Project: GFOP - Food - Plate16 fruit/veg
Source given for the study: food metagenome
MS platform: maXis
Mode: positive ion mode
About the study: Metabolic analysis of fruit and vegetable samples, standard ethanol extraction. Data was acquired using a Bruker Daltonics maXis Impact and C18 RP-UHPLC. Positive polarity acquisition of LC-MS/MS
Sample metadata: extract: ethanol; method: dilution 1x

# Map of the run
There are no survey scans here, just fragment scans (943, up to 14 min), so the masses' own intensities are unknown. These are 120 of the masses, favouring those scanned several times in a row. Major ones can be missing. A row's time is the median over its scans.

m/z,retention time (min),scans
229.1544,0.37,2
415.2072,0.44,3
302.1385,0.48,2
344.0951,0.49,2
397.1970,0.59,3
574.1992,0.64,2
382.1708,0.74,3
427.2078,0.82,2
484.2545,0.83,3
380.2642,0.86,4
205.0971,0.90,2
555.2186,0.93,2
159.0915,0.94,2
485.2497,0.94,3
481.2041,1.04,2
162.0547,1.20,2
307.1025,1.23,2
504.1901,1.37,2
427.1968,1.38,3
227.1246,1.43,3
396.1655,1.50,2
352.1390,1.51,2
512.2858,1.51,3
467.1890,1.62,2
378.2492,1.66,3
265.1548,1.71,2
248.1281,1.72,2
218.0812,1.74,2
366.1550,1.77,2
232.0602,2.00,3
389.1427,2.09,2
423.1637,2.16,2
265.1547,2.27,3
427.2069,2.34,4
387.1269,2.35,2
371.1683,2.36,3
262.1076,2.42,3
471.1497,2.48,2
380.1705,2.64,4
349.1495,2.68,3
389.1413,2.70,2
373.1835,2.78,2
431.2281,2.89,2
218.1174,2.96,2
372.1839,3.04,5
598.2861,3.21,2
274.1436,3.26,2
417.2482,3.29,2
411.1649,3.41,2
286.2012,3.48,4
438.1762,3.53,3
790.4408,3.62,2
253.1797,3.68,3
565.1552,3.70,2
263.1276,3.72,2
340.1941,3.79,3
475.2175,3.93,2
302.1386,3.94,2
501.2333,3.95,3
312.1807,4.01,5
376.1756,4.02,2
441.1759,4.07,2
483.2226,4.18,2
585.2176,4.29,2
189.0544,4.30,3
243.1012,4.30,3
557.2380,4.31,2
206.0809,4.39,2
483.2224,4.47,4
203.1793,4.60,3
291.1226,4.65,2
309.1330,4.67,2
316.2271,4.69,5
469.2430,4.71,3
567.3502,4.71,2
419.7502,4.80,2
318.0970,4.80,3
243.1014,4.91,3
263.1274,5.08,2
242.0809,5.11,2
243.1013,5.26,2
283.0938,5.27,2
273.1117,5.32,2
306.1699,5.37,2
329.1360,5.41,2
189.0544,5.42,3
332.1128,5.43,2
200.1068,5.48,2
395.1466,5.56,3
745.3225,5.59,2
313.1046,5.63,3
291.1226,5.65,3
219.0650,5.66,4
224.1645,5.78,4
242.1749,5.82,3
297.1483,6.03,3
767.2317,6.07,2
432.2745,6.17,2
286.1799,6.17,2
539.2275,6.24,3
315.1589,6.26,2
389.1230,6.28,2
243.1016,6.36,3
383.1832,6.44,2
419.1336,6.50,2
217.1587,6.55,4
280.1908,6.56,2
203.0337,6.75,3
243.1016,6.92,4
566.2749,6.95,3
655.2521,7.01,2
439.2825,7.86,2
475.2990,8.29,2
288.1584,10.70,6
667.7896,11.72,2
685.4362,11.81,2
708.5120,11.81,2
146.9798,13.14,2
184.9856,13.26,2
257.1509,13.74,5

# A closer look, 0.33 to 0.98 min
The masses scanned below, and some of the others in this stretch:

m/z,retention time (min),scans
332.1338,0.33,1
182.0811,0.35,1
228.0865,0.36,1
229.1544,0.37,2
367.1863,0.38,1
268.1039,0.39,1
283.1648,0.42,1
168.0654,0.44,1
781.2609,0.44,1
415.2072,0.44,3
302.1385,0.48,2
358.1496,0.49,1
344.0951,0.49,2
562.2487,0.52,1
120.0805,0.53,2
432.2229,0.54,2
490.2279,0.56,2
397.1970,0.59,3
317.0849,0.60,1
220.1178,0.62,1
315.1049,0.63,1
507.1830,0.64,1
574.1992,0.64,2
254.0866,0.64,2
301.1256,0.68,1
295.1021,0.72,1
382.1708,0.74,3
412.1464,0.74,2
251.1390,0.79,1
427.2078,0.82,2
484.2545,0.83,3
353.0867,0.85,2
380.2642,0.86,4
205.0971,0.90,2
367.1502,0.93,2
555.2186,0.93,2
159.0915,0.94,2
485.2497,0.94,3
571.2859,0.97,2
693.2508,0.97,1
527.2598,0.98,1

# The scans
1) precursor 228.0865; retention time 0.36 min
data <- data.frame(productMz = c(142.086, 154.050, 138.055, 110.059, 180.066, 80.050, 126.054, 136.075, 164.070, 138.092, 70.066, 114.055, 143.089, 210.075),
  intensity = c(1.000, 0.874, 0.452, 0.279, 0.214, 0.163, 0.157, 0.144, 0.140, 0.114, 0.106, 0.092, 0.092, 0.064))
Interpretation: C10H14NO5+; most likely C10H13NO5 as [M+H]+. No structure assigned. Estimated probability 0.94.
Peak formulas, by exact mass: 70.066 C4H8N+ (C6H6O5 lost); 80.050 C5H6N+ (C5H8O5 lost); 110.059 C6H8NO+ (C4H6O4 lost); 114.055 C5H8NO2+ (C5H6O3 lost); 126.054 C6H8NO2+ (C4H6O3 lost); 136.075 C8H10NO+ (C2H4O4 lost); 138.055 C7H8NO2+ (C3H6O3 lost); 138.092 C8H12NO+ (C2H2O4 lost); 142.086 C7H12NO2+ (C3H2O3 lost); 154.050 C7H8NO3+ (C3H6O2 lost); 164.070 C9H10NO2+ (CH2O2 + H2O lost); 180.066 C9H10NO3+ (CH4O2 lost); 210.075 C10H12NO4+ (H2O lost)

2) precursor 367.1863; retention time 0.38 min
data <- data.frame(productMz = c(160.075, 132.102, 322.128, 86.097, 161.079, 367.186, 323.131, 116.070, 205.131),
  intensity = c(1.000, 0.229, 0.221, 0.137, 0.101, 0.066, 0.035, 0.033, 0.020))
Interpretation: Tentatively CN(C)CCc1c[nH]c2ccc(OC3OC(CO)C(O)C(O)C3O)cc12 or a related isomer (C18H26N2O6, [M+H]+). Estimated probability 0.52.
Peak formulas, by exact mass: 86.097 C5H12N+; 132.102 C6H14NO2+; 160.075 C10H10NO+; 322.128 C16H20NO6+ (C2H7N lost); 367.186 C18H27N2O6+ precursor

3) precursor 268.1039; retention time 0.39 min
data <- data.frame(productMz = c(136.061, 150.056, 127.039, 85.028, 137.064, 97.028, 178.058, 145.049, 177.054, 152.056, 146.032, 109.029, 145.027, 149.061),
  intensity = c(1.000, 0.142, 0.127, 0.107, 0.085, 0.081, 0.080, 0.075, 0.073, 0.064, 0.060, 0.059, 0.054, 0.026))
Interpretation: Likely Adenosine, Nc1ncnc2c1ncn2C1OC(CO)C(O)C1O or a close isomer (C10H13N5O4, [M+H]+). Estimated probability 0.82.
Peak formulas, by exact mass: 85.028 C4H5O2+ (C6H9N5O2 lost); 97.028 C5H5O2+ (C5H9N5O2 lost); 109.029 C6H5O2+ (C4H9N5O2 lost); 127.039 C6H7O3+ (C4H7N5O lost); 136.061 C5H6N5+ (C5H8O4 lost); 145.049 C6H9O4+ (C4H5N5 lost); 152.056 C5H6N5O+ (C5H8O3 lost)
Candidates for C10H13N5O4 [M+H]+, with the chance of each: Adenosine, Nc1ncnc2c1ncn2C1OC(CO)C(O)C1O 48%; Nc1ncnc2c1ncn2C(CO)OC(C=O)CO 5%; none of these 47%

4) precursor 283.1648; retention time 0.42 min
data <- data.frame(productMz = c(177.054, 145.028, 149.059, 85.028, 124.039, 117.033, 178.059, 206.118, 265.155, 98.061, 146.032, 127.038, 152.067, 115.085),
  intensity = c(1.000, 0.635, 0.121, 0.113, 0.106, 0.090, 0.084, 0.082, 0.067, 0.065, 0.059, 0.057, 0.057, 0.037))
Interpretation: Formula candidates: C14H23N2O4+, score 0.71. The first would be C14H22N2O4 as [M+H]+. Under C14H23N2O4+: assigned product ions: 206.118 C12H16NO2+, 149.059 C9H9O2+, 145.028 C9H5O2+, 127.038 C6H7O3+, 124.039 C6H6NO2+, 117.033 C8H5O+, 98.061 C5H8NO+, 85.028 C4H5O2+.

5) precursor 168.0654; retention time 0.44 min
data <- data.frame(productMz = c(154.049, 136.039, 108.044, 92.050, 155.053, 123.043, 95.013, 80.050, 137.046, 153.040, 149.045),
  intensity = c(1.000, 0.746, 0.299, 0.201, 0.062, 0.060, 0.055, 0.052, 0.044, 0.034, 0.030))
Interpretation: C8H10NO3+; most likely C8H9NO3 as [M+H]+. No structure assigned. Estimated probability 0.99. Likely class: Pyridines and derivatives.
Peak formulas, by exact mass: 80.050 C5H6N+ (C3H4O3 lost); 92.050 C6H6N+ (C2H4O3 lost); 95.013 C5H3O2+ (C3H7NO lost); 108.044 C6H6NO+ (C2H4O2 lost); 136.039 C7H6NO2+ (CH4O lost); 154.049 C7H8NO3+ (CH2 lost)

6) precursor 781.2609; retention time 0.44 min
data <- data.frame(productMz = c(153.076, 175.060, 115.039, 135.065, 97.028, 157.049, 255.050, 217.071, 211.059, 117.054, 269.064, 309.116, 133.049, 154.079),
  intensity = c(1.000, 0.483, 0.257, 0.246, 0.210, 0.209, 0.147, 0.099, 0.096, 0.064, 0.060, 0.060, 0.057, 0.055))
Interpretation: Ion formula probably C29H49O24+. Estimated probability 0.55.
Peak formulas, by exact mass: 97.028 C5H5O2+; 115.039 C5H7O3+; 117.054 C5H9O3+; 133.049 C5H9O4+; 135.065 C5H11O4+; 153.076 C5H13O5+; 157.049 C7H9O4+; 175.060 C7H11O5+; 211.059 C10H11O5+; 217.071 C9H13O6+; 255.050 C11H11O7+

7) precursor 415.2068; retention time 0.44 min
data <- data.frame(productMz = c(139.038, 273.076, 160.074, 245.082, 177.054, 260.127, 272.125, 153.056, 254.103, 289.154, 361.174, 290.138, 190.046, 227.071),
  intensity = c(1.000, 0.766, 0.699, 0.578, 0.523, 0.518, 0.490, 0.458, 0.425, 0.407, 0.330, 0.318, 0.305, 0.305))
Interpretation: Mass differences fit 3 H2O to 361.174.

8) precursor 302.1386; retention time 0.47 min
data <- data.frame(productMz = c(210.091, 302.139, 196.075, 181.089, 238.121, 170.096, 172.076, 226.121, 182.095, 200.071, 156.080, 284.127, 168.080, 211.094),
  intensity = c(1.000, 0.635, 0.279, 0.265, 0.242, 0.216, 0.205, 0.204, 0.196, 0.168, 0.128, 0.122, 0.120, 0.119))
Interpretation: C17H20NO4+; most likely C17H19NO4 as [M+H]+. No structure assigned. Estimated probability 0.97.
Peak formulas, by exact mass: 156.080 C11H10N+ (C6H10O4 lost); 168.080 C12H10N+ (C5H10O4 lost); 170.096 C12H12N+ (C5H8O4 lost); 172.076 C11H10NO+ (C6H10O3 lost); 181.089 C13H11N+•; 196.075 C13H10NO+ (C4H10O3 lost); 200.071 C12H10NO2+ (C5H10O2 lost); 210.091 C14H12NO+ (C3H8O3 lost); 238.121 C16H16NO+ (CH2O2 + H2O lost); 284.127 C17H18NO3+ (H2O lost); 302.139 C17H20NO4+ precursor

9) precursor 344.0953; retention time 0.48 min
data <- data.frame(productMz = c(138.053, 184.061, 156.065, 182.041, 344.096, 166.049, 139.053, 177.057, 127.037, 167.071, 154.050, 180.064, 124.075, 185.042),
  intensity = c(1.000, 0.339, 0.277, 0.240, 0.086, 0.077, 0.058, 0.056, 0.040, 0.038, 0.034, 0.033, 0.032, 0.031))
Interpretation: Mass differences fit C6H10O5 to 182.041. Fragments with one fitting formula: 156.065 C7H10NO3+.

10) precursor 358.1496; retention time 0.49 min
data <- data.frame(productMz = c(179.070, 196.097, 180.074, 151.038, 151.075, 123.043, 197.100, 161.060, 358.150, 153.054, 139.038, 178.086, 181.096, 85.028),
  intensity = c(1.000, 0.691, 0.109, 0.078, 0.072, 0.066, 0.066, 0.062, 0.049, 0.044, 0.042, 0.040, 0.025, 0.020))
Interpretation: Ion formula probably C16H24NO8+. Estimated probability 0.77.
Peak formulas, by exact mass: 123.043 C7H7O2+; 139.038 C7H7O3+; 151.038 C8H7O3+; 151.075 C9H11O2+; 153.054 C8H9O3+; 161.060 C10H9O2+ (C6H15NO6 lost); 178.086 C10H12NO2+ (C6H12O6 lost); 179.070 C10H11O3+ (C6H13NO5 lost); 196.097 C10H14NO3+ (C6H10O5 lost); 358.150 C16H24NO8+ precursor

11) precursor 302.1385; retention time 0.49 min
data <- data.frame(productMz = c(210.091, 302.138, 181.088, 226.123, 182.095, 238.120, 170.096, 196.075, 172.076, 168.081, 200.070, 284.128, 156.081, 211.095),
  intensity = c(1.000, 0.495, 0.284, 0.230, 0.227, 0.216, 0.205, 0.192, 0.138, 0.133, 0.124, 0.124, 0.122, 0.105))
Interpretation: C17H20NO4+; most likely C17H19NO4 as [M+H]+. No structure assigned. Estimated probability 0.97.
Peak formulas, by exact mass: 156.081 C11H10N+ (C6H10O4 lost); 168.081 C12H10N+ (C5H10O4 lost); 170.096 C12H12N+ (C5H8O4 lost); 172.076 C11H10NO+ (C6H10O3 lost); 181.088 C13H11N+•; 196.075 C13H10NO+ (C4H10O3 lost); 200.070 C12H10NO2+ (C5H10O2 lost); 210.091 C14H12NO+ (C3H8O3 lost); 226.123 C15H16NO+ (C2H4O3 lost); 238.120 C13H18O4+•; 284.128 C17H18NO3+ (H2O lost); 302.138 C17H20NO4+ precursor

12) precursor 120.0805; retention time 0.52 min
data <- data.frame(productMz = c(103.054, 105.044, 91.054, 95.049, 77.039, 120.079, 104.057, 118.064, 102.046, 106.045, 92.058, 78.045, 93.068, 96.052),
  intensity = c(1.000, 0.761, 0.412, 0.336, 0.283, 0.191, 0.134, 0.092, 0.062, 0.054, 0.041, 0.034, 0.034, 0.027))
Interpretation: Ion formula C8H10N+; adduct and structure open. Estimated probability 1.00.
Peak formulas, by exact mass: 77.039 C6H5+ (C2H5N lost); 91.054 C7H7+ (CH3N lost); 103.054 C8H7+ (NH3 lost); 120.079 C8H10N+ precursor

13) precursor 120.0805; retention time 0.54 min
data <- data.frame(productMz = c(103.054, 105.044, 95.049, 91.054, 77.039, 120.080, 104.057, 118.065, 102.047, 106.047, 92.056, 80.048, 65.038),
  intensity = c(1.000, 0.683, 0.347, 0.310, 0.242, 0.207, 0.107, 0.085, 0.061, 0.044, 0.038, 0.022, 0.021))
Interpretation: Ion formula C8H10N+; adduct and structure open. May be an in-source fragment. Estimated probability 0.94.
Peak formulas, by exact mass: 77.039 C6H5+ (C2H5N lost); 91.054 C7H7+ (CH3N lost); 103.054 C8H7+ (NH3 lost); 120.080 C8H10N+ precursor

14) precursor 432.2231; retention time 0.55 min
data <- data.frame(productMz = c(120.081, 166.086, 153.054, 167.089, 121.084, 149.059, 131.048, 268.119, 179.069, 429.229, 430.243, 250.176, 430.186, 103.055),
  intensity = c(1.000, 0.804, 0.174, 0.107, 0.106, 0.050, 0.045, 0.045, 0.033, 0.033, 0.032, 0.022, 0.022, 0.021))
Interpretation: Fragments with one fitting formula: 166.086 C9H12NO2+, 120.081 C8H10N+.

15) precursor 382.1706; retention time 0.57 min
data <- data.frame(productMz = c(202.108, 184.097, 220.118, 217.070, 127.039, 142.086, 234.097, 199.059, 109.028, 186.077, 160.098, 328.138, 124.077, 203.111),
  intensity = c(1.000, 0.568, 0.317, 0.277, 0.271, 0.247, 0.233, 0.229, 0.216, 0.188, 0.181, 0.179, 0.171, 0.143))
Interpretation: C15H28NO10+; most likely C15H27NO10 as [M+H]+. No structure assigned. Estimated probability 0.96.
Peak formulas, by exact mass: 109.028 C6H5O2+; 127.039 C6H7O3+; 142.086 C7H12NO2+; 184.097 C9H14NO3+ (C6H14O7 lost); 199.059 C9H11O5+; 202.108 C9H16NO4+ (C6H12O6 lost); 217.070 C9H13O6+ (C6H15NO4 lost); 220.118 C9H18NO5+ (C6H10O5 lost); 234.097 C9H16NO6+ (C6H12O4 lost); 328.138 C15H22NO7+ (3 H2O lost)

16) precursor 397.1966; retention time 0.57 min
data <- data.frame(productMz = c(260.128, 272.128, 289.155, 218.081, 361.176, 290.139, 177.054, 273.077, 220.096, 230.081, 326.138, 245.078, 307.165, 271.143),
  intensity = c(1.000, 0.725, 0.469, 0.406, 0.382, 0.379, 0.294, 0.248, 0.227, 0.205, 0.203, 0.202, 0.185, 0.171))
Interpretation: Ion formula probably C19H29N2O7+. Estimated probability 0.69.
Peak formulas, by exact mass: 177.054 C10H9O3+; 218.081 C12H12NO3+ (C7H17NO4 lost); 220.096 C12H14NO3+ (C7H15NO4 lost); 260.128 C15H18NO3+ (C4H11NO4 lost); 271.143 C16H19N2O2+; 272.128 C16H18NO3+; 289.155 C16H21N2O3+ (C3H8O4 lost); 290.139 C16H20NO4+ (C3H9NO3 lost); 307.165 C16H23N2O4+ (C3H6O3 lost); 326.138 C19H20NO4+; 361.176 C19H25N2O5+ (2 H2O lost)

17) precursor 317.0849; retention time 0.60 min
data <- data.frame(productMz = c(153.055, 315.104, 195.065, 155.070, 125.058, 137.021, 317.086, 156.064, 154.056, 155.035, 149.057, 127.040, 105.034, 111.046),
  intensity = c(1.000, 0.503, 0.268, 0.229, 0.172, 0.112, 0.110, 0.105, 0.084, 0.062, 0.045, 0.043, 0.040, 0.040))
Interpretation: Mass differences fit C6H12O6 to 137.021. Fragments with one fitting formula: 155.070 C8H11O3+, 153.055 C8H9O3+.

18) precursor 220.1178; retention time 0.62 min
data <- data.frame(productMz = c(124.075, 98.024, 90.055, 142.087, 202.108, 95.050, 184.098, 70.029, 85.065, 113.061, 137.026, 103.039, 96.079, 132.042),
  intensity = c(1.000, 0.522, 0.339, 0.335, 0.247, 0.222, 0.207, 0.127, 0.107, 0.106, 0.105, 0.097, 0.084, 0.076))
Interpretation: pantothenic acid, CC(C)(CO)C(O)C(=O)NCCC(=O)O; C9H17NO5, [M+H]+. No standard was run. Estimated probability 0.93. Likely class: Organooxygen compounds.
Peak formulas, by exact mass: 70.029 C3H4NO+ (C6H14O4 lost); 85.065 C5H9O+ (C4H9NO4 lost); 90.055 C3H8NO2+ (C6H10O3 lost); 95.050 C6H7O+; 98.024 C4H4NO2+; 103.039 C4H7O3+ (C5H11NO2 lost); 124.075 C7H10NO+
Candidates for C9H17NO5 [M+H]+, with the chance of each: pantothenic acid, CC(C)(CO)C(O)C(=O)NCCC(=O)O 93%; none of these 7%

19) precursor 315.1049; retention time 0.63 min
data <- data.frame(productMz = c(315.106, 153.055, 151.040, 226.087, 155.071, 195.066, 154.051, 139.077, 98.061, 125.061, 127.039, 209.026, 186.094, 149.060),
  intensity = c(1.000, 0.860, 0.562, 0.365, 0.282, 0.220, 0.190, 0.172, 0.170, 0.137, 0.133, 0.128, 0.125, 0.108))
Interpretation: Ion formula probably C12H20NaO8+.

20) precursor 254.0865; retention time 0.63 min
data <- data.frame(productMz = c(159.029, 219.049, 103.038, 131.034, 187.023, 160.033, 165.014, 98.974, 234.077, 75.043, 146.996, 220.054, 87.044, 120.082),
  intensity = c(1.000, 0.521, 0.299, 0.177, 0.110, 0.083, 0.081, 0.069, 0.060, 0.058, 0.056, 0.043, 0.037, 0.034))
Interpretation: C8H16NO8+; most likely C8H12O8 as [M+NH4]+. No structure assigned. Estimated probability 0.97.
Peak formulas, by exact mass: 75.043 C3H7O2+ (C5H9NO6 lost); 103.038 C4H7O3+ (C4H9NO5 lost); 131.034 C5H7O4+ (C3H9NO4 lost); 159.029 C6H7O5+; 187.023 C7H7O6+; 219.049 C8H11O7+ (H2O + NH3 lost)
Candidates for C8H12O8 [M+NH4]+, with the chance of each: COC(=O)C(O)C(O)(C(=O)OC)C(=O)OC (in silico) 13%; COC(=O)C(O)C(O)(CC(=O)O)C(=O)OC 9%; none of these 78%

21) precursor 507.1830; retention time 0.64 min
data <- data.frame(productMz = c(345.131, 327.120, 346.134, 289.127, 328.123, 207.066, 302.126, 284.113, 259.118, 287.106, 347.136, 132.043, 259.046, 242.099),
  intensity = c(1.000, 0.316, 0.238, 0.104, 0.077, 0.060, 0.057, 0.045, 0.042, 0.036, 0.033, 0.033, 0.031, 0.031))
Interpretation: C23H32NaO11+; most likely C23H32O11 as [M+Na]+. No structure assigned. Estimated probability 0.80.
Peak formulas, by exact mass: 207.066 C11H11O4+; 259.118 C12H19O6+; 289.127 C13H21O7+; 327.120 C17H20NaO5+ (C6H12O6 lost); 345.131 C17H22NaO6+ (C6H10O5 lost)

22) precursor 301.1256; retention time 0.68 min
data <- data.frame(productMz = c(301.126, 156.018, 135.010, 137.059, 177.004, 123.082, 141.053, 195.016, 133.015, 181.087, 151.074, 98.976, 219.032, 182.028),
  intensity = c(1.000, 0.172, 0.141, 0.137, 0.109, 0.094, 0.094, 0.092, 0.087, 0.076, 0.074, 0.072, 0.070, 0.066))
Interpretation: Unknown.

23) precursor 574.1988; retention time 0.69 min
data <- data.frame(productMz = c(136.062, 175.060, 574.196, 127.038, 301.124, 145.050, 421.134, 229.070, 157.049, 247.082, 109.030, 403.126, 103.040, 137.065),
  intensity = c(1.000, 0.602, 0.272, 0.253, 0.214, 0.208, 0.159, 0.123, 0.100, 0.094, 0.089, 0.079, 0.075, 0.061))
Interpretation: Fragments with one fitting formula: 157.049 C7H9O4+, 136.062 C5H6N5+, 127.038 C6H7O3+.

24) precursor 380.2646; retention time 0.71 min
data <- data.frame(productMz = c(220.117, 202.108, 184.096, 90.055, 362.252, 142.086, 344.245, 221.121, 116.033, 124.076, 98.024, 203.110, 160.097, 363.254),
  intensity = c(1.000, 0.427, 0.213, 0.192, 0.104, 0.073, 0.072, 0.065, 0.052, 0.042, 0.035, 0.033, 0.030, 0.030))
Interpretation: Ion formula probably C18H38NO7+. Estimated probability 0.53.
Peak formulas, by exact mass: 90.055 C3H8NO2+; 116.033 C4H6NO3+; 124.076 C7H10NO+; 142.086 C7H12NO2+; 184.096 C9H14NO3+; 202.108 C9H16NO4+; 220.117 C9H18NO5+ (C9H20O2 lost); 362.252 C18H36NO6+ (H2O lost)

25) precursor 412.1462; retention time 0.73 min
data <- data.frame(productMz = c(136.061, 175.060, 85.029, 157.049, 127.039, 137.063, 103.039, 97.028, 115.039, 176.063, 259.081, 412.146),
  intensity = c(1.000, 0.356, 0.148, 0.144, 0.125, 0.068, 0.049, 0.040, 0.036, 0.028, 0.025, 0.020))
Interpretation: Ion formula probably C16H22N5O8+. Estimated probability 0.59.
Peak formulas, by exact mass: 85.029 C4H5O2+; 97.028 C5H5O2+; 103.039 C4H7O3+; 127.039 C6H7O3+; 136.061 C5H6N5+; 157.049 C7H9O4+; 175.060 C7H11O5+; 412.146 C16H22N5O8+ precursor

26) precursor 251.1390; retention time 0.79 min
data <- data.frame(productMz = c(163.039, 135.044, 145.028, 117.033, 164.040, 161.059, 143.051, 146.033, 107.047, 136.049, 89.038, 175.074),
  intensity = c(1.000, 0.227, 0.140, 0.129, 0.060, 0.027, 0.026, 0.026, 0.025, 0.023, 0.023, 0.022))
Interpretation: Likely Caffeoyl putrescin, NCCCCNC(=O)C=Cc1ccc(O)c(O)c1 (C13H18N2O3, [M+H]+). Estimated probability 0.88. Likely class: Cinnamic acids and derivatives.
Peak formulas, by exact mass: 117.033 C8H5O+ (C5H14N2O2 lost); 135.044 C8H7O2+ (C5H12N2O lost); 163.039 C9H7O3+ caffeoyl acylium
Candidates for C13H18N2O3 [M+H]+, with the chance of each: Caffeoyl putrescin, NCCCCNC(=O)C=Cc1ccc(O)c(O)c1 88%; none of these 12%

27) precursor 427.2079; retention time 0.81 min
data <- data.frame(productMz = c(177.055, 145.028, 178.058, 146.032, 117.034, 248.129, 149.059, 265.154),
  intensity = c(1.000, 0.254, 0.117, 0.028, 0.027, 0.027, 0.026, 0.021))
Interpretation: C20H31N2O8+; most likely C20H30N2O8 as [M+H]+. No structure assigned. Estimated probability 0.94. Likely class: Cinnamic acids and derivatives.
Peak formulas, by exact mass: 145.028 C9H5O2+; 177.055 C10H9O3+
Candidates for C20H30N2O8 [M+H]+, with the chance of each: COc1cc(C=CC(=O)NCCCCNCC(=O)C(O)C(O)C(O)CO)ccc1O (in silico) 21%; none of these 79%

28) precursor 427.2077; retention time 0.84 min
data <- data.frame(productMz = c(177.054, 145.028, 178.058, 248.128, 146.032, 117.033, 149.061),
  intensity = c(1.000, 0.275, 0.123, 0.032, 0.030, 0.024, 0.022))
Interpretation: C20H31N2O8+; most likely C20H30N2O8 as [M+H]+. No structure assigned. Estimated probability 0.94.
Peak formulas, by exact mass: 145.028 C9H5O2+; 177.054 C10H9O3+
Candidates for C20H30N2O8 [M+H]+, with the chance of each: COc1cc(C=CC(=O)NCCCCNCC(=O)C(O)C(O)C(O)CO)ccc1O (in silico) 21%; none of these 79%

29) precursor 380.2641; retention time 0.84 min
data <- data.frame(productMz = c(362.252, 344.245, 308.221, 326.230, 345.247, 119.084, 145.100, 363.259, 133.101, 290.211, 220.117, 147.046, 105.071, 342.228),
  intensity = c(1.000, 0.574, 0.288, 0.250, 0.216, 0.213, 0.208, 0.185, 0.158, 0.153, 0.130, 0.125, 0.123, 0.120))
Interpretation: Ion formula probably C18H38NO7+.

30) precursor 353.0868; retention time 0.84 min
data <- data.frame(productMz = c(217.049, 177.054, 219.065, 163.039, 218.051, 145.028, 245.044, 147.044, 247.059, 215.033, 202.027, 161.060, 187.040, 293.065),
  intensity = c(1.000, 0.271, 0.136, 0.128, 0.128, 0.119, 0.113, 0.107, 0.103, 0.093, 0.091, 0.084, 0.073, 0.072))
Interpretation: C16H17O9+; most likely C16H16O9 as [M+H]+. No structure assigned. Estimated probability 0.94.
Peak formulas, by exact mass: 145.028 C9H5O2+; 147.044 C9H7O2+; 161.060 C10H9O2+ (C6H8O7 lost); 163.039 C9H7O3+ (C7H10O6 lost); 177.054 C10H9O3+ (C6H8O6 lost); 215.033 C12H7O4+ (C4H10O5 lost); 217.049 C12H9O4+ (C4H8O5 lost); 219.065 C12H11O4+ (C4H6O5 lost); 245.044 C13H9O5+ (C3H8O4 lost); 247.059 C13H11O5+ (C3H6O4 lost); 293.065 C14H13O7+ (C2H4O2 lost)

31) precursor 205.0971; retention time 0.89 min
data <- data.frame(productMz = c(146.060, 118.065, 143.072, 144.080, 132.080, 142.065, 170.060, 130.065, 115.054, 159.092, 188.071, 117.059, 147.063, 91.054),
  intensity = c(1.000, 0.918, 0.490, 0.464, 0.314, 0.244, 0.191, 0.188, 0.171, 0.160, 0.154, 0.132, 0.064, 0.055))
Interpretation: C11H12N2O2, seen as [M+H]+. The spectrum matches Tryptophan, c1cccc2c(CC(N)C(=O)O)c[nH]c12 (MSI level 2).
Peak formulas, by exact mass: 91.054 C7H7+ (C4H6N2O2 lost); 115.054 C9H7+ (C2H6N2O2 lost); 118.065 C8H8N+ (C3H5NO2 lost); 130.065 C9H8N+ indolylmethyl (quinolinium); 132.080 C9H10N+ (C2H3NO2 lost); 142.065 C10H8N+ (CH5NO2 lost); 143.072 C10H9N+•; 144.080 C10H10N+ (CH3NO2 lost); 146.060 C9H8NO+ (C2H5NO lost); 159.092 C10H11N2+ tryptophan immonium; 170.060 C11H8NO+ (H2O + NH3 lost); 188.071 C11H10NO2+ (NH3 lost)

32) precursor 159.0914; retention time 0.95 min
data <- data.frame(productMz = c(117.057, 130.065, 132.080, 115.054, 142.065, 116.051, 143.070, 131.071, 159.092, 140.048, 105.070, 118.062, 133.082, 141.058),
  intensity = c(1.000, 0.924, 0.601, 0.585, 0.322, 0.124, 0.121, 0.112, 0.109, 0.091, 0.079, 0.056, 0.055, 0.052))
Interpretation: C10H11N2+; most likely C10H10N2 as [M+H]+. No structure assigned. Estimated probability 0.94. Likely class: Indoles and derivatives.
Peak formulas, by exact mass: 105.070 C8H9+ (C2H2N2 lost); 115.054 C9H7+ (CH4N2 lost); 117.057 C8H7N+•; 130.065 C9H8N+ (CH3N lost); 132.080 C9H10N+ (HCN lost); 142.065 C10H8N+ (NH3 lost); 159.092 C10H11N2+ precursor
Candidates for C10H10N2 [M+H]+, with the chance of each: 1,2,3,4-tetrahydropyrrolo[2,3-b]indole, c1ccc2c3c([nH]c2c1)NCC3 39%; 3-(aziridin-2-yl)-1H-indole, c1ccc2c(C3CN3)c[nH]c2c1 10%; 2-(1H-indol-3-yl)ethanimine, N=CCc1c[nH]c2ccccc12 6%; none of these 45%

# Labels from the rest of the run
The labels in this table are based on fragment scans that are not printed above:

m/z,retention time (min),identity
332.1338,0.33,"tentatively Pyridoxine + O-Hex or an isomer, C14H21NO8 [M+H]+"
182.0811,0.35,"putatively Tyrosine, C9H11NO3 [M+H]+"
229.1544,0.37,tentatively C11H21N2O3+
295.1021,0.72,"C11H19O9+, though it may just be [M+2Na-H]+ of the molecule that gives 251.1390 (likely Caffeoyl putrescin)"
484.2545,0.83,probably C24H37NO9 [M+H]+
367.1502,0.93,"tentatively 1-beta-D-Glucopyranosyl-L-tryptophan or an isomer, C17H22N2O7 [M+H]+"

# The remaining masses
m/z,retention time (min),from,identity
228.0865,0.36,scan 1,probably C10H13NO5 [M+H]+
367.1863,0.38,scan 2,"tentatively CN(C)CCc1c[nH]c2ccc(OC3OC(CO)C(O)C(O)C3O)cc12 or an isomer, C18H26N2O6 [M+H]+"
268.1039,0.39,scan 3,"likely Adenosine or an isomer, C10H13N5O4 [M+H]+"
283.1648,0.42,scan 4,unassigned
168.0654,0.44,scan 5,probably C8H9NO3 [M+H]+
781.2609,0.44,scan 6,tentatively C29H49O24+
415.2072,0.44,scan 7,unassigned
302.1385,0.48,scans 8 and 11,probably C17H19NO4 [M+H]+
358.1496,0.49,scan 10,tentatively C16H24NO8+
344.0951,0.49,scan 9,unassigned
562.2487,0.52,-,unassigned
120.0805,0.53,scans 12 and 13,C8H10N+
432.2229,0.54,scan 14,unassigned
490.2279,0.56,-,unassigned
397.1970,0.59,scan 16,tentatively C19H29N2O7+
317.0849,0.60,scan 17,unassigned
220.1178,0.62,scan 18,"pantothenic acid, C9H17NO5 [M+H]+"
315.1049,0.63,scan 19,tentatively C12H20NaO8+
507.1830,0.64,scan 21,probably C23H32O11 [M+Na]+
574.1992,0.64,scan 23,unassigned
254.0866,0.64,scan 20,probably C8H12O8 [M+NH4]+
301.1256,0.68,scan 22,unassigned
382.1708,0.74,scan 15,probably C15H27NO10 [M+H]+
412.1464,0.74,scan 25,tentatively C16H22N5O8+
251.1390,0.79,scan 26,"likely Caffeoyl putrescin, C13H18N2O3 [M+H]+"
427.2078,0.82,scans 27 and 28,probably C20H30N2O8 [M+H]+
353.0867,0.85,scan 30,probably C16H16O9 [M+H]+
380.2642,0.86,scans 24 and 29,tentatively C18H38NO7+
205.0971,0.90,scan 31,"putatively Tryptophan, C11H12N2O2 [M+H]+"
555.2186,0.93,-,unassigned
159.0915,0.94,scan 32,probably C10H10N2 [M+H]+
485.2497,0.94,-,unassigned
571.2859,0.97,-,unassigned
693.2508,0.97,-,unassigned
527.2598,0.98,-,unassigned